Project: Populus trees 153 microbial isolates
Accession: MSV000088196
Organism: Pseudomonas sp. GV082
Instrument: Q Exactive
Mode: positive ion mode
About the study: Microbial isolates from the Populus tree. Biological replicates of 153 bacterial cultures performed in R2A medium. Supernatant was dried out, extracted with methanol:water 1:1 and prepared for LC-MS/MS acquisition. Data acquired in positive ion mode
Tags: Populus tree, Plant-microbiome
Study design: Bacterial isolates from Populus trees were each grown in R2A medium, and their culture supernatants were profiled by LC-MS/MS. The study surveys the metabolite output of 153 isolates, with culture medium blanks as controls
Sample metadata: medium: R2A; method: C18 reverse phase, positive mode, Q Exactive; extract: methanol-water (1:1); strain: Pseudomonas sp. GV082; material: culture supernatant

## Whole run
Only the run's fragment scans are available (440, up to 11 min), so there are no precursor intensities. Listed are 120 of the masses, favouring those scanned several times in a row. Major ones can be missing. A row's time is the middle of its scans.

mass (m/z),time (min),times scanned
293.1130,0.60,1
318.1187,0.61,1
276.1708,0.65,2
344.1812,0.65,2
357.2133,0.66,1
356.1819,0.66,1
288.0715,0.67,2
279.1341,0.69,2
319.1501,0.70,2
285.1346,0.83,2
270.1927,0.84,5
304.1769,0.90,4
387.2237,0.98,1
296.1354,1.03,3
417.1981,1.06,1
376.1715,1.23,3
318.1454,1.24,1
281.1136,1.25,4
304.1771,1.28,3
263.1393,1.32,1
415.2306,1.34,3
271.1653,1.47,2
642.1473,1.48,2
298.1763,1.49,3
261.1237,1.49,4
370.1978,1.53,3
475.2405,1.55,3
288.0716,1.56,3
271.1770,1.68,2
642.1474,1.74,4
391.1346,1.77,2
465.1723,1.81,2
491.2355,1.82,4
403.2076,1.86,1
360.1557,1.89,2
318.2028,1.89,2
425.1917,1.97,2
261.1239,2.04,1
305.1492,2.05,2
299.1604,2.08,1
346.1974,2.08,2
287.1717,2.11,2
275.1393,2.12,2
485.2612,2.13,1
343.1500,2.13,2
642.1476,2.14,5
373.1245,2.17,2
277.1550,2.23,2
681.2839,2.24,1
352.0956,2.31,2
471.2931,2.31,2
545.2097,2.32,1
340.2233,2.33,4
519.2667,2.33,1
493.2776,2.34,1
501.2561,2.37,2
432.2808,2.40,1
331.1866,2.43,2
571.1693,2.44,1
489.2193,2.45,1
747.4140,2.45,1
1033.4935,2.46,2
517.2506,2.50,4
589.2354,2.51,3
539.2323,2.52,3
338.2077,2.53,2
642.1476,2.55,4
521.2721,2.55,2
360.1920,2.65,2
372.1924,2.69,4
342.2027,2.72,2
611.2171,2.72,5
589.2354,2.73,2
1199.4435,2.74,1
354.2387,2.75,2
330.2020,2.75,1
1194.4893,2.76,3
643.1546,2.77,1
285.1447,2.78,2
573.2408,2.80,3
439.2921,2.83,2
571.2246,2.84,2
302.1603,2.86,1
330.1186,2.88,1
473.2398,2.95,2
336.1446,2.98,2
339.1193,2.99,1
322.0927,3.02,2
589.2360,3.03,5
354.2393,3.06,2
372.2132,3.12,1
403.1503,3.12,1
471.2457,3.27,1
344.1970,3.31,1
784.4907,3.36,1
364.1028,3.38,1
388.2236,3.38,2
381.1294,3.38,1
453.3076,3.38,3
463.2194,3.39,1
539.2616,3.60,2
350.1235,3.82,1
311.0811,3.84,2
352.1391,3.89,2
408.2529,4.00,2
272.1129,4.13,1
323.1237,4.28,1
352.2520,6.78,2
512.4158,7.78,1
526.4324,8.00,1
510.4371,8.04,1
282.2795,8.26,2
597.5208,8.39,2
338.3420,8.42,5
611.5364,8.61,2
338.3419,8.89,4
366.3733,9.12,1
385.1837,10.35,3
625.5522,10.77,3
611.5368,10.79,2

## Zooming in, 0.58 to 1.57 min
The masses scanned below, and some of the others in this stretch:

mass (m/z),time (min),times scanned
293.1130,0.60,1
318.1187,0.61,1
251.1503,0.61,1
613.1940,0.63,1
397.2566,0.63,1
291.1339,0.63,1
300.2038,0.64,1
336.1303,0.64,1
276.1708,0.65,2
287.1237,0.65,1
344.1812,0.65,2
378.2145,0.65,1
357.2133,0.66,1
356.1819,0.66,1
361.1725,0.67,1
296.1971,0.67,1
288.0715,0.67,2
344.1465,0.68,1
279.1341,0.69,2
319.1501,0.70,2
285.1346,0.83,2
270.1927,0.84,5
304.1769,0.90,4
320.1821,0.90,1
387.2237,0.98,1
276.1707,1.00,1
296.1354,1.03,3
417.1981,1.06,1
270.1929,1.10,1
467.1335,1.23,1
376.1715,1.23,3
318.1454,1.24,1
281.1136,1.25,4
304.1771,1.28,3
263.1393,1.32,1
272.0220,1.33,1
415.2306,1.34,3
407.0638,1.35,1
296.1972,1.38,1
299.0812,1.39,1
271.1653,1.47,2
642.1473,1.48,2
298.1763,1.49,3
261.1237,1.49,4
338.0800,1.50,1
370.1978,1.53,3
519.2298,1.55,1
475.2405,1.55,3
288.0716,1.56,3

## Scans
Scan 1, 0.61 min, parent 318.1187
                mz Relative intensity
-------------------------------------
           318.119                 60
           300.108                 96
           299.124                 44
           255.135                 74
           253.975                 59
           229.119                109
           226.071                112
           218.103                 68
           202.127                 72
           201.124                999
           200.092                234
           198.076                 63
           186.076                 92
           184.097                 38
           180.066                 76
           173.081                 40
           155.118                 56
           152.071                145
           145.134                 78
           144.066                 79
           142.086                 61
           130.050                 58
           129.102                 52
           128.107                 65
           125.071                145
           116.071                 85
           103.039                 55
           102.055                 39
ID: Composition C13H20NO8+; not identified further. A better scan would help confirm this. Much of the strong signal is not assigned to this ion.

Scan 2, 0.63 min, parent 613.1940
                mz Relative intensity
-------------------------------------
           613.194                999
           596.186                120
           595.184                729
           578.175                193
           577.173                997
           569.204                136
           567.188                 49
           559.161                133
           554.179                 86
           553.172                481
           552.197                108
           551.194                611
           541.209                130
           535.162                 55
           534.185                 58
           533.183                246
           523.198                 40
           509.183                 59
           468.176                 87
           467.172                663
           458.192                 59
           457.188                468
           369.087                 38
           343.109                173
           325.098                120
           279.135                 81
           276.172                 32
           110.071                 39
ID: Candidate ion formulas, none certain: C29H30FN4O10+ 0.33; C27H32F3N4O7S+ 0.33; C29H33ClF3N2O7+ 0.33. Precursor loses H2O to 595.184, 2 H2O to 577.173, CO2 to 569.204, C2H4O2 to 553.172.

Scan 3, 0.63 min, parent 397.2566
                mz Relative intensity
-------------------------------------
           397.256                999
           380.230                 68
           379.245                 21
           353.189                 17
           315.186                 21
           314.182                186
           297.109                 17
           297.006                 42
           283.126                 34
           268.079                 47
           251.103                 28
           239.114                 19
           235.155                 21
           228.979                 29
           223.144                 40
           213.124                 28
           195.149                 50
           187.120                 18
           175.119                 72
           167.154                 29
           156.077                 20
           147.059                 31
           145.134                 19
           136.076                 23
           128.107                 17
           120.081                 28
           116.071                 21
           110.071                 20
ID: Ion formula probably C18H33N6O4+.
Assigned peaks:
  m/z 110.071 C5H8N3+
  m/z 116.071 C5H10NO2+
  m/z 120.081 C8H10N+
  m/z 128.107 C7H14NO+
  m/z 136.076 C8H10NO+
  m/z 145.134 C7H17N2O+
  m/z 156.077 C6H10N3O2+
  m/z 167.154 C10H19N2+
  m/z 175.119 C6H15N4O2+
  m/z 187.120 C7H15N4O2+
  m/z 195.149 C11H19N2O+
  m/z 213.124 C10H17N2O3+ (loss of C8H16N4O)
  m/z 223.144 C12H19N2O2+ (loss of C6H14N4O2)
  m/z 235.155 C12H19N4O+ (loss of C6H14N2O3)
  m/z 239.114 C10H15N4O3+ (loss of C8H18N2O)
  m/z 251.103 C12H15N2O4+ (loss of C6H18N4)
  m/z 314.182 C13H24N5O4+ (loss of C5H9N)
  m/z 379.245 C18H31N6O3+ (loss of H2O)
  m/z 380.230 C18H30N5O4+ (loss of NH3)
  m/z 397.256 precursor

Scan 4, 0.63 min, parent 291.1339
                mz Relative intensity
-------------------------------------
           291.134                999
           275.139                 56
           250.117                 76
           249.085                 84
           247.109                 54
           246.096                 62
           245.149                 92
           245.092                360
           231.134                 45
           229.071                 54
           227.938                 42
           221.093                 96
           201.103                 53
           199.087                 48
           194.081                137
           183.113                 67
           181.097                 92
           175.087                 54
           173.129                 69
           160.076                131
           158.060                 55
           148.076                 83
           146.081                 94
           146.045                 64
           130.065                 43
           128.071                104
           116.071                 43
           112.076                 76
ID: C15H19N2O4+; most likely C15H18N2O4 as [M+H]+. No structure assigned.
Assigned peaks:
  m/z 112.076 C6H10NO+ (loss of C9H9NO3)
  m/z 116.071 C5H10NO2+ (loss of C10H9NO2)
  m/z 128.071 C6H10NO2+ (loss of C9H9NO2)
  m/z 130.065 C9H8N+ (loss of C6H11NO4)
  m/z 146.045 C5H8NO4+ (loss of C10H11N)
  m/z 146.081 C6H12NO3+ (loss of C9H7NO)
  m/z 148.076 C9H10NO+ (loss of C6H9NO3)
  m/z 158.060 C10H8NO+ (loss of C5H11NO3)
  m/z 160.076 C10H10NO+ (loss of C5H9NO3)
  m/z 175.087 C10H11N2O+ (loss of C5H8O3)
  m/z 181.097 C9H13N2O2+ (loss of C6H6O2)
  m/z 183.113 C9H15N2O2+ (loss of C6H4O2)
  m/z 194.081 C10H12NO3+ (loss of C5H7NO)
  m/z 199.087 C12H11N2O+ (loss of C3H8O3)
  m/z 201.103 C12H13N2O+ (loss of C3H6O3)
  m/z 221.093 C11H13N2O3+ (loss of C4H6O)
  m/z 245.092 C13H13N2O3+ (loss of C2H6O)
  m/z 291.134 precursor
Candidates for C15H18N2O4 [M+H]+, with the chance of each:
  0.43 2-(butanoylamino)-3-(5-hydroxy-1H-indol-3-yl)propanoic acid, CCCC(=O)NC(Cc1c[nH]c2ccc(O)cc12)C(=O)O
  0.57 not listed

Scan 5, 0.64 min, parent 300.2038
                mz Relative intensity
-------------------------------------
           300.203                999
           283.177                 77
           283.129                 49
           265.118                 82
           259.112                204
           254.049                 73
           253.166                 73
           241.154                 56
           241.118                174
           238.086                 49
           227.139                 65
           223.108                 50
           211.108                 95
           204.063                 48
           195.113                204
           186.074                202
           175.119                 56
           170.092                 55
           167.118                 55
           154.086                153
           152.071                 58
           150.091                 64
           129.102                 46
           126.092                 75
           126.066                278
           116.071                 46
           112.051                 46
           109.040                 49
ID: Precursor loses NH3 to 283.177. Small ions: 170.092 C7H12N3O2+, 167.118 C9H15N2O+, 150.091 C9H12NO+, 129.102 C6H13N2O+, 126.092 C7H12NO+, 126.066 C5H8N3O+, 112.051 C4H6N3O+, 109.040 C5H5N2O+.

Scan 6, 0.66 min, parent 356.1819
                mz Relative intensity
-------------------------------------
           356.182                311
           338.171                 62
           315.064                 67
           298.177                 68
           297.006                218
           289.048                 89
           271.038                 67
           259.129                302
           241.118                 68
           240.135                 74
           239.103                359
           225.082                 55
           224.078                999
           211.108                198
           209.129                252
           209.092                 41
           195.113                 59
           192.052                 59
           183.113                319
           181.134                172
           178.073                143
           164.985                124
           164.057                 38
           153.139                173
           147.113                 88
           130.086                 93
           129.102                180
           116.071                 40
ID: C16H26N3O6+; most likely C16H25N3O6 as [M+H]+. No structure assigned.
Assigned peaks:
  m/z 116.071 C5H10NO2+
  m/z 129.102 C6H13N2O+
  m/z 130.086 C6H12NO2+
  m/z 147.113 C6H15N2O2+
  m/z 153.139 C9H17N2+
  m/z 181.134 C10H17N2O+ (loss of C6H9NO5)
  m/z 183.113 C9H15N2O2+ (loss of C7H11NO4)
  m/z 195.113 C10H15N2O2+ (loss of C6H11NO4)
  m/z 209.092 C10H13N2O3+ (loss of C6H13NO3)
  m/z 209.129 C11H17N2O2+ (loss of C5H9NO4)
  m/z 211.108 C10H15N2O3+ (loss of C6H11NO3)
  m/z 239.103 C11H15N2O4+ (loss of C5H11NO2)
  m/z 240.135 C11H18N3O3+ (loss of C5H8O3)
  m/z 241.118 C11H17N2O4+ (loss of C5H9NO2)
  m/z 259.129 C11H19N2O5+ (loss of C5H7NO)
  m/z 298.177 C14H24N3O4+ (loss of C2H2O2)
  m/z 338.171 C16H24N3O5+ (loss of H2O)
  m/z 356.182 precursor

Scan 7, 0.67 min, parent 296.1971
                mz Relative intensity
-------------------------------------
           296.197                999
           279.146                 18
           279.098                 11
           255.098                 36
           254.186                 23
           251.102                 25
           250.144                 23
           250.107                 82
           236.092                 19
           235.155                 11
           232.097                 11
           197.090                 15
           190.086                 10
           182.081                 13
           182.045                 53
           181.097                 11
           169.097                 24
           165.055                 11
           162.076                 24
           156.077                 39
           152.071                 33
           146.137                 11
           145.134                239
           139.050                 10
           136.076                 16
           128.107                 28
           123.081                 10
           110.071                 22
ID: C15H26N3O3+; most likely C15H25N3O3 as [M+H]+. No structure assigned.
Assigned peaks:
  m/z 110.071 C5H8N3+ (loss of C10H18O3)
  m/z 123.081 C8H11O+ (loss of C7H15N3O2)
  m/z 128.107 C7H14NO+ (loss of C8H12N2O2)
  m/z 136.076 C8H10NO+ (loss of C7H16N2O2)
  m/z 139.050 C6H7N2O2+ (loss of C9H19NO)
  m/z 145.134 C7H17N2O+ (loss of C8H9NO2)
  m/z 152.071 C8H10NO2+ (loss of C7H16N2O)
  m/z 156.077 C6H10N3O2+ (loss of C9H16O)
  m/z 165.055 C9H9O3+ (loss of C6H17N3)
  m/z 169.097 C8H13N2O2+ (loss of C7H13NO)
  m/z 181.097 C9H13N2O2+ (loss of C6H13NO)
  m/z 182.081 C9H12NO3+ (loss of C6H14N2)
  m/z 250.144 C14H20NO3+ (loss of CH6N2)
  m/z 254.186 C13H24N3O2+ (loss of C2H2O)
  m/z 296.197 precursor

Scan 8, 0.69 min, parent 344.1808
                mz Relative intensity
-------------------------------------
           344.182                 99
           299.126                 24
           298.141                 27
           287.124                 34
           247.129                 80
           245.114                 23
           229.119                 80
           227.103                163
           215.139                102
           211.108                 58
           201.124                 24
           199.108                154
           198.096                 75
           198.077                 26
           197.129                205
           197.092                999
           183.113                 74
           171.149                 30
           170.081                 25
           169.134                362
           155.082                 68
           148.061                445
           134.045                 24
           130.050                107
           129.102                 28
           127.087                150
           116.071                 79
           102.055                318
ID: Tentatively Pro-Val-Glu, CC(C)C(NC(=O)C1CCCN1)C(=O)NC(CCC(=O)O)C(=O)O or a related isomer (C15H25N3O6, [M+H]+).
Assigned peaks:
  m/z 102.055 C4H8NO2+
  m/z 116.071 C5H10NO2+
  m/z 127.087 C6H11N2O+
  m/z 130.050 C5H8NO3+
  m/z 148.061 C5H10NO4+ (loss of C10H16N2O2)
  m/z 155.082 C7H11N2O2+ (loss of C8H15NO4)
  m/z 169.134 C9H17N2O+ (loss of C6H9NO5)
  m/z 183.113 C9H15N2O2+ (loss of C6H11NO4)
  m/z 197.092 C9H13N2O3+ (loss of C6H13NO3)
  m/z 197.129 C10H17N2O2+ (loss of C5H9NO4)
  m/z 199.108 C9H15N2O3+ (loss of C6H11NO3)
  m/z 211.108 C10H15N2O3+ (loss of C5H11NO3)
  m/z 215.139 C10H19N2O3+ (loss of C5H7NO3)
  m/z 227.103 C10H15N2O4+ (loss of C5H11NO2)
  m/z 229.119 C10H17N2O4+ (loss of C5H9NO2)
  m/z 247.129 C10H19N2O5+ (loss of C5H7NO)
  m/z 344.182 precursor

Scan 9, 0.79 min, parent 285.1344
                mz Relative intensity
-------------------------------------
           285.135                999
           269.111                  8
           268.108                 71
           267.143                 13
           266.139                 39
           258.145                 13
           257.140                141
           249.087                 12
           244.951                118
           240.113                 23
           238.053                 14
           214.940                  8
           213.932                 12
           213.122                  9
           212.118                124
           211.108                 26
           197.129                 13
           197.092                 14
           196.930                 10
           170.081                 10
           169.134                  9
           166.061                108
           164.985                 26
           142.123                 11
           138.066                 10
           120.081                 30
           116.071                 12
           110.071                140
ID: Tentatively CYCLO(-HIS-PHE), O=C1NC(Cc2cnc[nH]2)C(=O)NC1Cc1ccccc1 or a related isomer (C15H16N4O2, [M+H]+). Likely class: Carboxylic acids and derivatives.
Assigned peaks:
  m/z 110.071 C5H8N3+ (loss of C10H9NO2)
  m/z 116.071 C5H10NO2+ (loss of C10H7N3)
  m/z 120.081 C8H10N+ (loss of C7H7N3O2)
  m/z 138.066 C6H8N3O+ (loss of C9H9NO)
  m/z 166.061 C7H8N3O2+ (loss of C8H9N)
  m/z 212.118 C13H14N3+ (loss of C2H3NO2)
  m/z 240.113 C14H14N3O+ (loss of CH3NO)
  m/z 257.140 C14H17N4O+ (loss of CO)
  m/z 268.108 C15H14N3O2+ (loss of NH3)
  m/z 285.135 precursor

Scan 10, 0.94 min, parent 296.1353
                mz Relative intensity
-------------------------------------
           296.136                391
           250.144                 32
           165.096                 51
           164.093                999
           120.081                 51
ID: Tentatively n6-ethyladenosine, CCNc1ncnc2c1ncn2C1OC(CO)C(O)C1O or a related isomer (C12H17N5O4, [M+H]+).
Assigned peaks:
  m/z 120.081 C8H10N+ (loss of C4H8N4O4)
  m/z 164.093 C7H10N5+ (loss of C5H8O4)
  m/z 296.136 precursor

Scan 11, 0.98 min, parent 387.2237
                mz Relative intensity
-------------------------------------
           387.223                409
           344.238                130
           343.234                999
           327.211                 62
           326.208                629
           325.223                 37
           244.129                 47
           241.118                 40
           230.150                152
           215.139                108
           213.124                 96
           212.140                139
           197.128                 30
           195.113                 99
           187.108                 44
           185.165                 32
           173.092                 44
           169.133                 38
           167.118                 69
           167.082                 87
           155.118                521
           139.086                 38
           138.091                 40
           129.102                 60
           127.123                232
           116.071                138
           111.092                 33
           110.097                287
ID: C17H31N4O6+; most likely C17H30N4O6 as [M+H]+. No structure assigned. A better scan would help confirm this.
Assigned peaks:
  m/z 110.097 C7H12N+
  m/z 116.071 C5H10NO2+
  m/z 127.123 C7H15N2+
  m/z 129.102 C6H13N2O+
  m/z 155.118 C8H15N2O+
  m/z 167.082 C8H11N2O2+
  m/z 167.118 C9H15N2O+
  m/z 173.092 C7H13N2O3+
  m/z 187.108 C8H15N2O3+
  m/z 195.113 C10H15N2O2+ (loss of C7H16N2O4)
  m/z 212.140 C10H18N3O2+ (loss of C7H13NO4)
  m/z 213.124 C10H17N2O3+ (loss of C7H14N2O3)
  m/z 215.139 C10H19N2O3+ (loss of C7H12N2O3)
  m/z 230.150 C10H20N3O3+ (loss of C7H11NO3)
  m/z 244.129 C10H18N3O4+ (loss of C7H13NO2)
  m/z 326.208 C16H28N3O4+ (loss of CH3NO2)
  m/z 343.234 C16H31N4O4+ (loss of CO2)
  m/z 387.223 precursor

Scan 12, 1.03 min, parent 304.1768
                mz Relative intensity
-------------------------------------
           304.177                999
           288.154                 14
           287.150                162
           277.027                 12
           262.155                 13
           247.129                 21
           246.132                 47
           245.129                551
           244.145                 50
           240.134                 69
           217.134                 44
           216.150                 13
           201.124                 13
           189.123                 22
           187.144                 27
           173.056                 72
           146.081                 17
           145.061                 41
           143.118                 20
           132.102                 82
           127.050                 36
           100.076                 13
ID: Tentatively N=C(N)NCCCC1NC(=O)C(Cc2ccccc2)NC1=O or a related isomer (C15H21N5O2, [M+H]+). Likely class: Carboxylic acids and derivatives.
Assigned peaks:
  m/z 127.050 C5H7N2O2+ (loss of C10H15N3)
  m/z 132.102 C6H14NO2+ (loss of C9H8N4)
  m/z 187.144 C9H19N2O2+ (loss of C6H3N3)
  m/z 217.134 C13H17N2O+ (loss of C2H5N3O)
  m/z 244.145 C14H18N3O+ (loss of CH4N2O)
  m/z 245.129 C14H17N2O2+ (loss of CH5N3)
  m/z 287.150 C15H19N4O2+ (loss of NH3)
  m/z 304.177 precursor

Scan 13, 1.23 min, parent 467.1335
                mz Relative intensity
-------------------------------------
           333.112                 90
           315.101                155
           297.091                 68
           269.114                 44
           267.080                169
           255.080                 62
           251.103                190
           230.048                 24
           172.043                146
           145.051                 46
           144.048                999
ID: Candidate ion formulas, none certain: C17H27N2O11S+ 0.30.

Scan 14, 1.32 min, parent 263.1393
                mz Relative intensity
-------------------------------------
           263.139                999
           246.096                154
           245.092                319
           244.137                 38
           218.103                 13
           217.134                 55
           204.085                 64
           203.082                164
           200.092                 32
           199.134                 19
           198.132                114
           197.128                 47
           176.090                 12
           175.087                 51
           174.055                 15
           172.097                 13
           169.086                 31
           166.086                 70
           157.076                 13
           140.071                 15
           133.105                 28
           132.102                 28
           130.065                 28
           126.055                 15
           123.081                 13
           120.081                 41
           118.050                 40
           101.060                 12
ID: Ion formula probably C14H19N2O3+.

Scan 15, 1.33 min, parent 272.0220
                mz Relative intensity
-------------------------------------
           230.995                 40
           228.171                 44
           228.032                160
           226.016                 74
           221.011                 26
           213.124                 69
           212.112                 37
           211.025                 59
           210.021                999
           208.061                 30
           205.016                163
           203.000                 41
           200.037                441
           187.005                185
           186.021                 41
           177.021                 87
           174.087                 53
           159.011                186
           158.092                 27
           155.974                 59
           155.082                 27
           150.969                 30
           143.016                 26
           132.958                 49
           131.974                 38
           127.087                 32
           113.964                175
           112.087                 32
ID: Probably not a sample metabolite as such: iron adduct ion, FeC9H14NO5+.

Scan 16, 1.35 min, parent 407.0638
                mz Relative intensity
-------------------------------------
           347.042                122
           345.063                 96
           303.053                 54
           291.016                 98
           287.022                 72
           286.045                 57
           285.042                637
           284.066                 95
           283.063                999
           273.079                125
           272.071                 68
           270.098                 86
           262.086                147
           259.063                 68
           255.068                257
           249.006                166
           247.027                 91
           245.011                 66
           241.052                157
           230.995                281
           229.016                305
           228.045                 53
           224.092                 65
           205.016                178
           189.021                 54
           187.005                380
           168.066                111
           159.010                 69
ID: Probably not a sample metabolite as such: iron adduct ion, FeC14H23O10+.

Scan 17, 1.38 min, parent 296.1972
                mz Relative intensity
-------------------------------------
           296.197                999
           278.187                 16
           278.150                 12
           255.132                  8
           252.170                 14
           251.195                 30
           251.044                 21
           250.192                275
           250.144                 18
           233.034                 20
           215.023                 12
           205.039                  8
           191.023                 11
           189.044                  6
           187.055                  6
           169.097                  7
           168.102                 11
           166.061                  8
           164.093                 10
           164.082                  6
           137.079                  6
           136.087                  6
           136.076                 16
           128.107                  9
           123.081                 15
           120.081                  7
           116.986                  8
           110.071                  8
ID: C15H26N3O3+; most likely C15H25N3O3 as [M+H]+. No structure assigned.
Assigned peaks:
  m/z 123.081 C8H11O+ (loss of C7H15N3O2)
  m/z 136.076 C8H10NO+ (loss of C7H16N2O2)
  m/z 250.144 C14H20NO3+ (loss of CH6N2)
  m/z 250.192 C14H24N3O+ (loss of CH2O2)
  m/z 252.170 C13H22N3O2+ (loss of C2H4O)
  m/z 278.187 C15H24N3O2+ (loss of H2O)
  m/z 296.197 precursor
Candidates for C15H25N3O3 [M+H]+, with the chance of each:
  0.10 His-C9:0, CCCCCCCCC(=O)NC(Cc1ncc[nH]1)C(=O)O
  0.04 3-(1H-imidazol-5-yl)-2-(nonanoylamino)propanoic acid, CCCCCCCCC(=O)NC(Cc1cnc[nH]1)C(=O)O (in silico)
  0.86 not listed

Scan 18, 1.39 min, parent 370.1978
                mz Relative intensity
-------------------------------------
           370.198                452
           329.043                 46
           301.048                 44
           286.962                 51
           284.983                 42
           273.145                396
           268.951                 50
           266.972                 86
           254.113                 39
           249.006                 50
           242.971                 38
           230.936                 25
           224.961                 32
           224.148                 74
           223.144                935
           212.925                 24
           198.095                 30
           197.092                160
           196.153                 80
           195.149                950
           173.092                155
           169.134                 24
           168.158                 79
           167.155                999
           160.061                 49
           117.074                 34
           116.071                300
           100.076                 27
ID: Ion formula probably C17H28N3O6+.
Assigned peaks:
  m/z 116.071 C5H10NO2+
  m/z 160.061 C6H10NO4+
  m/z 167.155 C10H19N2+
  m/z 173.092 C7H13N2O3+ (loss of C10H15NO3)
  m/z 195.149 C11H19N2O+ (loss of C6H9NO5)
  m/z 197.092 C9H13N2O3+ (loss of C8H15NO3)
  m/z 223.144 C12H19N2O2+ (loss of C5H9NO4)
  m/z 273.145 C12H21N2O5+ (loss of C5H7NO)
  m/z 370.198 precursor

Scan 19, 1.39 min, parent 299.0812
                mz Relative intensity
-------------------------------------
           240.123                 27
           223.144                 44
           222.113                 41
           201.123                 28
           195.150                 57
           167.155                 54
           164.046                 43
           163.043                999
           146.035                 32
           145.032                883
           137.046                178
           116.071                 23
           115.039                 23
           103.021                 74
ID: Tentatively 5'-Methylthioinosine, CSCC1OC(n2cnc3c(=O)[nH]cnc32)C(O)C1O or a related isomer (C11H14N4O4S, [M+H]+).
Assigned peaks:
  m/z 103.021 C4H7OS+ (loss of C7H8N4O3)
  m/z 137.046 C5H5N4O+ (loss of C6H10O3S)
  m/z 145.032 C6H9O2S+ (loss of C5H6N4O2)
  m/z 163.043 C6H11O3S+ (loss of C5H4N4O)
Candidates for C11H14N4O4S [M+H]+, with the chance of each:
  0.26 5'-Methylthioinosine, CSCC1OC(n2cnc3c(=O)[nH]cnc32)C(O)C1O
  0.04 CSC1OC(Cn2cnc3c(=O)[nH]cnc32)C(O)C1O
  0.03 CSC1C(O)C(CO)OC1n1cnc2c(=O)[nH]cnc21
  0.67 not listed

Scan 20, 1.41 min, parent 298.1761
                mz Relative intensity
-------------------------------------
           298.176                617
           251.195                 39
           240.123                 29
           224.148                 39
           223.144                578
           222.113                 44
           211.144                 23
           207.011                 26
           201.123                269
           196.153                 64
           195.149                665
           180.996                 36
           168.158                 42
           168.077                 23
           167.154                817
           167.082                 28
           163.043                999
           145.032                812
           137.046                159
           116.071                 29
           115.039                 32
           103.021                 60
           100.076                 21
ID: Ion formula probably C14H24N3O4+.
Assigned peaks:
  m/z 167.154 C10H19N2+ (loss of C4H5NO4)
  m/z 195.149 C11H19N2O+ (loss of C3H5NO3)
  m/z 201.123 C9H17N2O3+ (loss of C5H7NO)
  m/z 222.113 C12H16NO3+ (loss of C2H8N2O)
  m/z 223.144 C12H19N2O2+ (loss of C2H5NO2)
  m/z 298.176 precursor

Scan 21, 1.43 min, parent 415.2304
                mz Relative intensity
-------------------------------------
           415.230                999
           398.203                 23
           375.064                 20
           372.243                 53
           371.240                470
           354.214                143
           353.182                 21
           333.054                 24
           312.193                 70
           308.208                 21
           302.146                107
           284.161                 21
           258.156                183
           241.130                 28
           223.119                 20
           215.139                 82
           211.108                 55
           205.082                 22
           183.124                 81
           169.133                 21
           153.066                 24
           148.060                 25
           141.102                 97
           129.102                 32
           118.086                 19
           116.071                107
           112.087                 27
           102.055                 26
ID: Candidate ion formulas, none certain: C17H31N6O6+ 0.61. The first would be C17H30N6O6 as [M+H]+. Under C17H31N6O6+: fragments: 398.203 C17H28N5O6+, 371.240 C16H31N6O4+, 354.214 C16H28N5O4+, 353.182 C16H25N4O5+, 312.193 C15H26N3O4+, 308.208 C15H26N5O2+, 302.146 C11H20N5O5+, 284.161 C13H22N3O4+, 258.156 C10H20N5O3+, 241.130 C10H17N4O3+, 223.119 C10H15N4O2+, 215.139 C10H19N2O3+, 211.108 C10H15N2O3+, 205.082 C7H13N2O5+, 183.124 C8H15N4O+, 169.133 C9H17N2O+, 153.066 C7H9N2O2+, 148.060 C5H10NO4+, 141.102 C7H13N2O+, 129.102 C6H13N2O+, 116.071 C5H10NO2+, 112.087 C5H10N3+, 102.055 C4H8NO2+. Precursor loses CO2 to 371.240.

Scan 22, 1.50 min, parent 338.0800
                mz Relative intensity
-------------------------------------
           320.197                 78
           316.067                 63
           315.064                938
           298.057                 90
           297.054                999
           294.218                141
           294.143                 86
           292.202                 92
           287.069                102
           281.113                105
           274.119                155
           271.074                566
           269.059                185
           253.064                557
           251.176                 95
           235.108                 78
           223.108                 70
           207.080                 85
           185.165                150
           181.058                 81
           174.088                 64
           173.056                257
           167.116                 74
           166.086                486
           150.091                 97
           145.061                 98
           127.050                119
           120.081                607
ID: Small ions: 174.088 C6H12N3O3+, 173.056 C6H9N2O4+, 150.091 C9H12NO+, 145.061 C5H9N2O3+, 127.050 C5H7N2O2+, 120.081 C8H10N+.

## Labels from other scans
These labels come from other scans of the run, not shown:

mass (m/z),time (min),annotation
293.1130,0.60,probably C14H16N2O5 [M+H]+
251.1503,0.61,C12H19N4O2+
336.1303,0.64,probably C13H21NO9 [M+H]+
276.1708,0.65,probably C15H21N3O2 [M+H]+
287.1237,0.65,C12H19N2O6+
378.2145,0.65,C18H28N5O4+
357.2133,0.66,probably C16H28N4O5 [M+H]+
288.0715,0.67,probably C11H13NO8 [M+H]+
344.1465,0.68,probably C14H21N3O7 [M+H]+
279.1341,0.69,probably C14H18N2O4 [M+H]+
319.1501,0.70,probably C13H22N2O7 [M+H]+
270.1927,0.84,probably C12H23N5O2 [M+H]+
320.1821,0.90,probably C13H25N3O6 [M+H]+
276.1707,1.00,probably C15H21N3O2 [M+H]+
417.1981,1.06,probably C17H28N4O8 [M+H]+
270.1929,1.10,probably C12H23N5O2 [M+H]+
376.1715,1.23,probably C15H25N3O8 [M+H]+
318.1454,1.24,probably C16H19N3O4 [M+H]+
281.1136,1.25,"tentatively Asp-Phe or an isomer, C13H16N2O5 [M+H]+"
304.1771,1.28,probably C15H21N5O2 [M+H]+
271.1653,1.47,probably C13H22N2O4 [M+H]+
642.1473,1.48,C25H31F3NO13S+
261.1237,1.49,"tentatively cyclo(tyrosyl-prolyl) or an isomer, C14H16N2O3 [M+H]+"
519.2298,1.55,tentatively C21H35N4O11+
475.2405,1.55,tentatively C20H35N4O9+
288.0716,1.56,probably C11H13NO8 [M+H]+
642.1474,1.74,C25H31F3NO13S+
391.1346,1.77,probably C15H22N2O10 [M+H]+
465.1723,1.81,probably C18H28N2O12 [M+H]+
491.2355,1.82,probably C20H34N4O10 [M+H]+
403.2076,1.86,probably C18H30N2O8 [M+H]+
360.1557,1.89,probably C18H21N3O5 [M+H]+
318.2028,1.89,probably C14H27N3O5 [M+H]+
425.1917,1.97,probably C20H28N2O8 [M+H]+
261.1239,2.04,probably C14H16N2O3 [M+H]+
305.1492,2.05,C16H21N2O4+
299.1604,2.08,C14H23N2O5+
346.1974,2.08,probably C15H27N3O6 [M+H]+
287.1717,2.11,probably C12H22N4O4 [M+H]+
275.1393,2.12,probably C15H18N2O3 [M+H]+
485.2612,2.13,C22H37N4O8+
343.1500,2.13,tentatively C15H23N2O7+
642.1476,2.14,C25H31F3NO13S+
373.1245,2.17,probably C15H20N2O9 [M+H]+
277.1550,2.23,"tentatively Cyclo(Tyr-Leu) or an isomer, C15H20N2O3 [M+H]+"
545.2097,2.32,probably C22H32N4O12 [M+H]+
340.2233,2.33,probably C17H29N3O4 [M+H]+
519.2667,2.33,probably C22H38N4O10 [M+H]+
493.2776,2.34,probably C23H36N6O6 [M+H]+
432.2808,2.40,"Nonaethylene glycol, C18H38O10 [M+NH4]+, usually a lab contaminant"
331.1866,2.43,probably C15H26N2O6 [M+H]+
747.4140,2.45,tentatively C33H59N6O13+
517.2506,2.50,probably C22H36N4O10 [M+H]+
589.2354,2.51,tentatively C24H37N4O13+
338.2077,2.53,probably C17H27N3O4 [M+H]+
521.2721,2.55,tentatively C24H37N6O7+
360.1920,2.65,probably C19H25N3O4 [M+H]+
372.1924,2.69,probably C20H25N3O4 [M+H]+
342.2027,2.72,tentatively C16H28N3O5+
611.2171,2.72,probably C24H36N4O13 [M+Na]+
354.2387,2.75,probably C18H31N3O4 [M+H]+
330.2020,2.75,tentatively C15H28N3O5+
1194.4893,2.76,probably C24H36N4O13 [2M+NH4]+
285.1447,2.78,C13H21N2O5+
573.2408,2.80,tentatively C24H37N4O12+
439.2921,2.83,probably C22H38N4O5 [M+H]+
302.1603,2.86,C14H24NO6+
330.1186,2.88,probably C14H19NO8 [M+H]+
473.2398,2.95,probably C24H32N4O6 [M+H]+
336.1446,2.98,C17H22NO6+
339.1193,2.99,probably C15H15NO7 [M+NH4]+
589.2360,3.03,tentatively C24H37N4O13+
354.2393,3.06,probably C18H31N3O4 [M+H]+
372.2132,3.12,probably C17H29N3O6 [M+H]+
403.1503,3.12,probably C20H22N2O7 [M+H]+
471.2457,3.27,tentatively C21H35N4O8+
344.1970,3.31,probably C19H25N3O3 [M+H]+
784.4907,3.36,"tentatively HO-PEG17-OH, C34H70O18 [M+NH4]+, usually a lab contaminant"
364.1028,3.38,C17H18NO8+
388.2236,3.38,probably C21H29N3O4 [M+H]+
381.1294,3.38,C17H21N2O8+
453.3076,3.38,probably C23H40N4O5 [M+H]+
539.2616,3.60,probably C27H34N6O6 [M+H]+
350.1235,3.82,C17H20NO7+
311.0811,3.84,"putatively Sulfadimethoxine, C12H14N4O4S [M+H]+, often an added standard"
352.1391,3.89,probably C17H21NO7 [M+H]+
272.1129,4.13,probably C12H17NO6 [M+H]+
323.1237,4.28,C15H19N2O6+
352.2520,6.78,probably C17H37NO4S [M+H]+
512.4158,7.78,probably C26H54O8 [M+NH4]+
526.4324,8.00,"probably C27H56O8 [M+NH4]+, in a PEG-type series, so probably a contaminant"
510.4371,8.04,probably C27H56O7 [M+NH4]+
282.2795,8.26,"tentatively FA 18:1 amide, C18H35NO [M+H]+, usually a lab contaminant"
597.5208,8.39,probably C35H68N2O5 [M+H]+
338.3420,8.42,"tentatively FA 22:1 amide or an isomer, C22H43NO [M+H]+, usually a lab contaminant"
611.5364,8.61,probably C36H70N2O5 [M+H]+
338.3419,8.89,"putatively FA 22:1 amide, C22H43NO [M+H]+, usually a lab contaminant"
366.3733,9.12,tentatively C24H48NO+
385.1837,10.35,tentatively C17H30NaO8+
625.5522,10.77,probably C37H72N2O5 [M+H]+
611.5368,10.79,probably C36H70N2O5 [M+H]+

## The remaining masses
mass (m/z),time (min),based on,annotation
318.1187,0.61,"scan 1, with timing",probably [M+H-H2O]+ of the molecule that gives 336.1303 (C13H21NO9)
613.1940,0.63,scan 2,unknown
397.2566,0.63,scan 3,tentatively C18H33N6O4+
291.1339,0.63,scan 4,probably C15H18N2O4 [M+H]+
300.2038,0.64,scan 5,unknown
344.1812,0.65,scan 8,"tentatively Pro-Val-Glu or an isomer, C15H25N3O6 [M+H]+"
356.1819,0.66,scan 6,probably C16H25N3O6 [M+H]+
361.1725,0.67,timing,probably [M+NH4]+ of the molecule that gives 344.1465 (C14H21N3O7)
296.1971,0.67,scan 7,probably C15H25N3O3 [M+H]+
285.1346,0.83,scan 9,"tentatively CYCLO(-HIS-PHE) or an isomer, C15H16N4O2 [M+H]+"
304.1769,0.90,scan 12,"tentatively N=C(N)NCCCC1NC(=O)C(Cc2ccccc2)NC1=O or an isomer, C15H21N5O2 [M+H]+"
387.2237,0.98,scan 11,probably C17H30N4O6 [M+H]+
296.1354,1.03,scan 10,"tentatively n6-ethyladenosine or an isomer, C12H17N5O4 [M+H]+"
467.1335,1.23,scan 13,unknown
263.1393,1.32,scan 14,tentatively C14H19N2O3+
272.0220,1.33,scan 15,probably an iron adduct ion
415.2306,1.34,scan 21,unknown
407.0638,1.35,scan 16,probably an iron adduct ion
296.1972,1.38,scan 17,probably C15H25N3O3 [M+H]+
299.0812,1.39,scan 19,"tentatively 5'-Methylthioinosine or an isomer, C11H14N4O4S [M+H]+"
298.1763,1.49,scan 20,tentatively C14H24N3O4+
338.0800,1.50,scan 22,unknown
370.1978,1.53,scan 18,tentatively C17H28N3O6+
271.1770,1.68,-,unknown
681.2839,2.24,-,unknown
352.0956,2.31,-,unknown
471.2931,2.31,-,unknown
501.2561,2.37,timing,probably [M+H-H2O]+ of the molecule that gives 519.2667 (C22H38N4O10)
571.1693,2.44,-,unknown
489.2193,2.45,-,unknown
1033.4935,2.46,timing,probably [2M+H]+ of the molecule that gives 517.2506 (C22H36N4O10)
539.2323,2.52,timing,probably [M+Na]+ of the molecule that gives 517.2506 (C22H36N4O10)
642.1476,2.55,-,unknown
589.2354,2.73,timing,probably [M+H]+ of the molecule that gives 611.2171 (C24H36N4O13)
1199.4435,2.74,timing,probably [2M+Na]+ of the molecule that gives 611.2171 (C24H36N4O13)
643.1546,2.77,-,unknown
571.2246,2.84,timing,probably [M+H-H2O]+ of the molecule that gives 1194.4893 (C24H36N4O13)
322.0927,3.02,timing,probably [M+H]+ of the molecule that gives 339.1193 (C15H15NO7)
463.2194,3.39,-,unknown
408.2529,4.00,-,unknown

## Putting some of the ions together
- At 0.64 min, 2 masses probably come from one molecule, C13H21NO9: 336.1303 [M+H]+ and 318.1187 [M+H-H2O]+.
- At 0.68 min, 2 masses probably come from one molecule, C14H21N3O7: 344.1465 [M+H]+ and 361.1725 [M+NH4]+.
- At 2.33 min, 2 masses probably come from one molecule, C22H38N4O10: 519.2667 [M+H]+ and 501.2561 [M+H-H2O]+.
- At 2.50 min, 3 masses probably come from one molecule, C22H36N4O10: 517.2506 [M+H]+, 539.2323 [M+Na]+ and 1033.4935 [2M+H]+.
- At 2.72 min, 3 masses probably come from one molecule, C24H36N4O13: 611.2171 [M+Na]+, 589.2354 [M+H]+ and 1199.4435 [2M+Na]+.
- At 2.76 min, 2 masses probably come from one molecule, C24H36N4O13: 1194.4893 [2M+NH4]+ and 571.2246 [M+H-H2O]+.
- At 2.99 min, 2 masses probably come from one molecule, C15H15NO7: 339.1193 [M+NH4]+ and 322.0927 [M+H]+.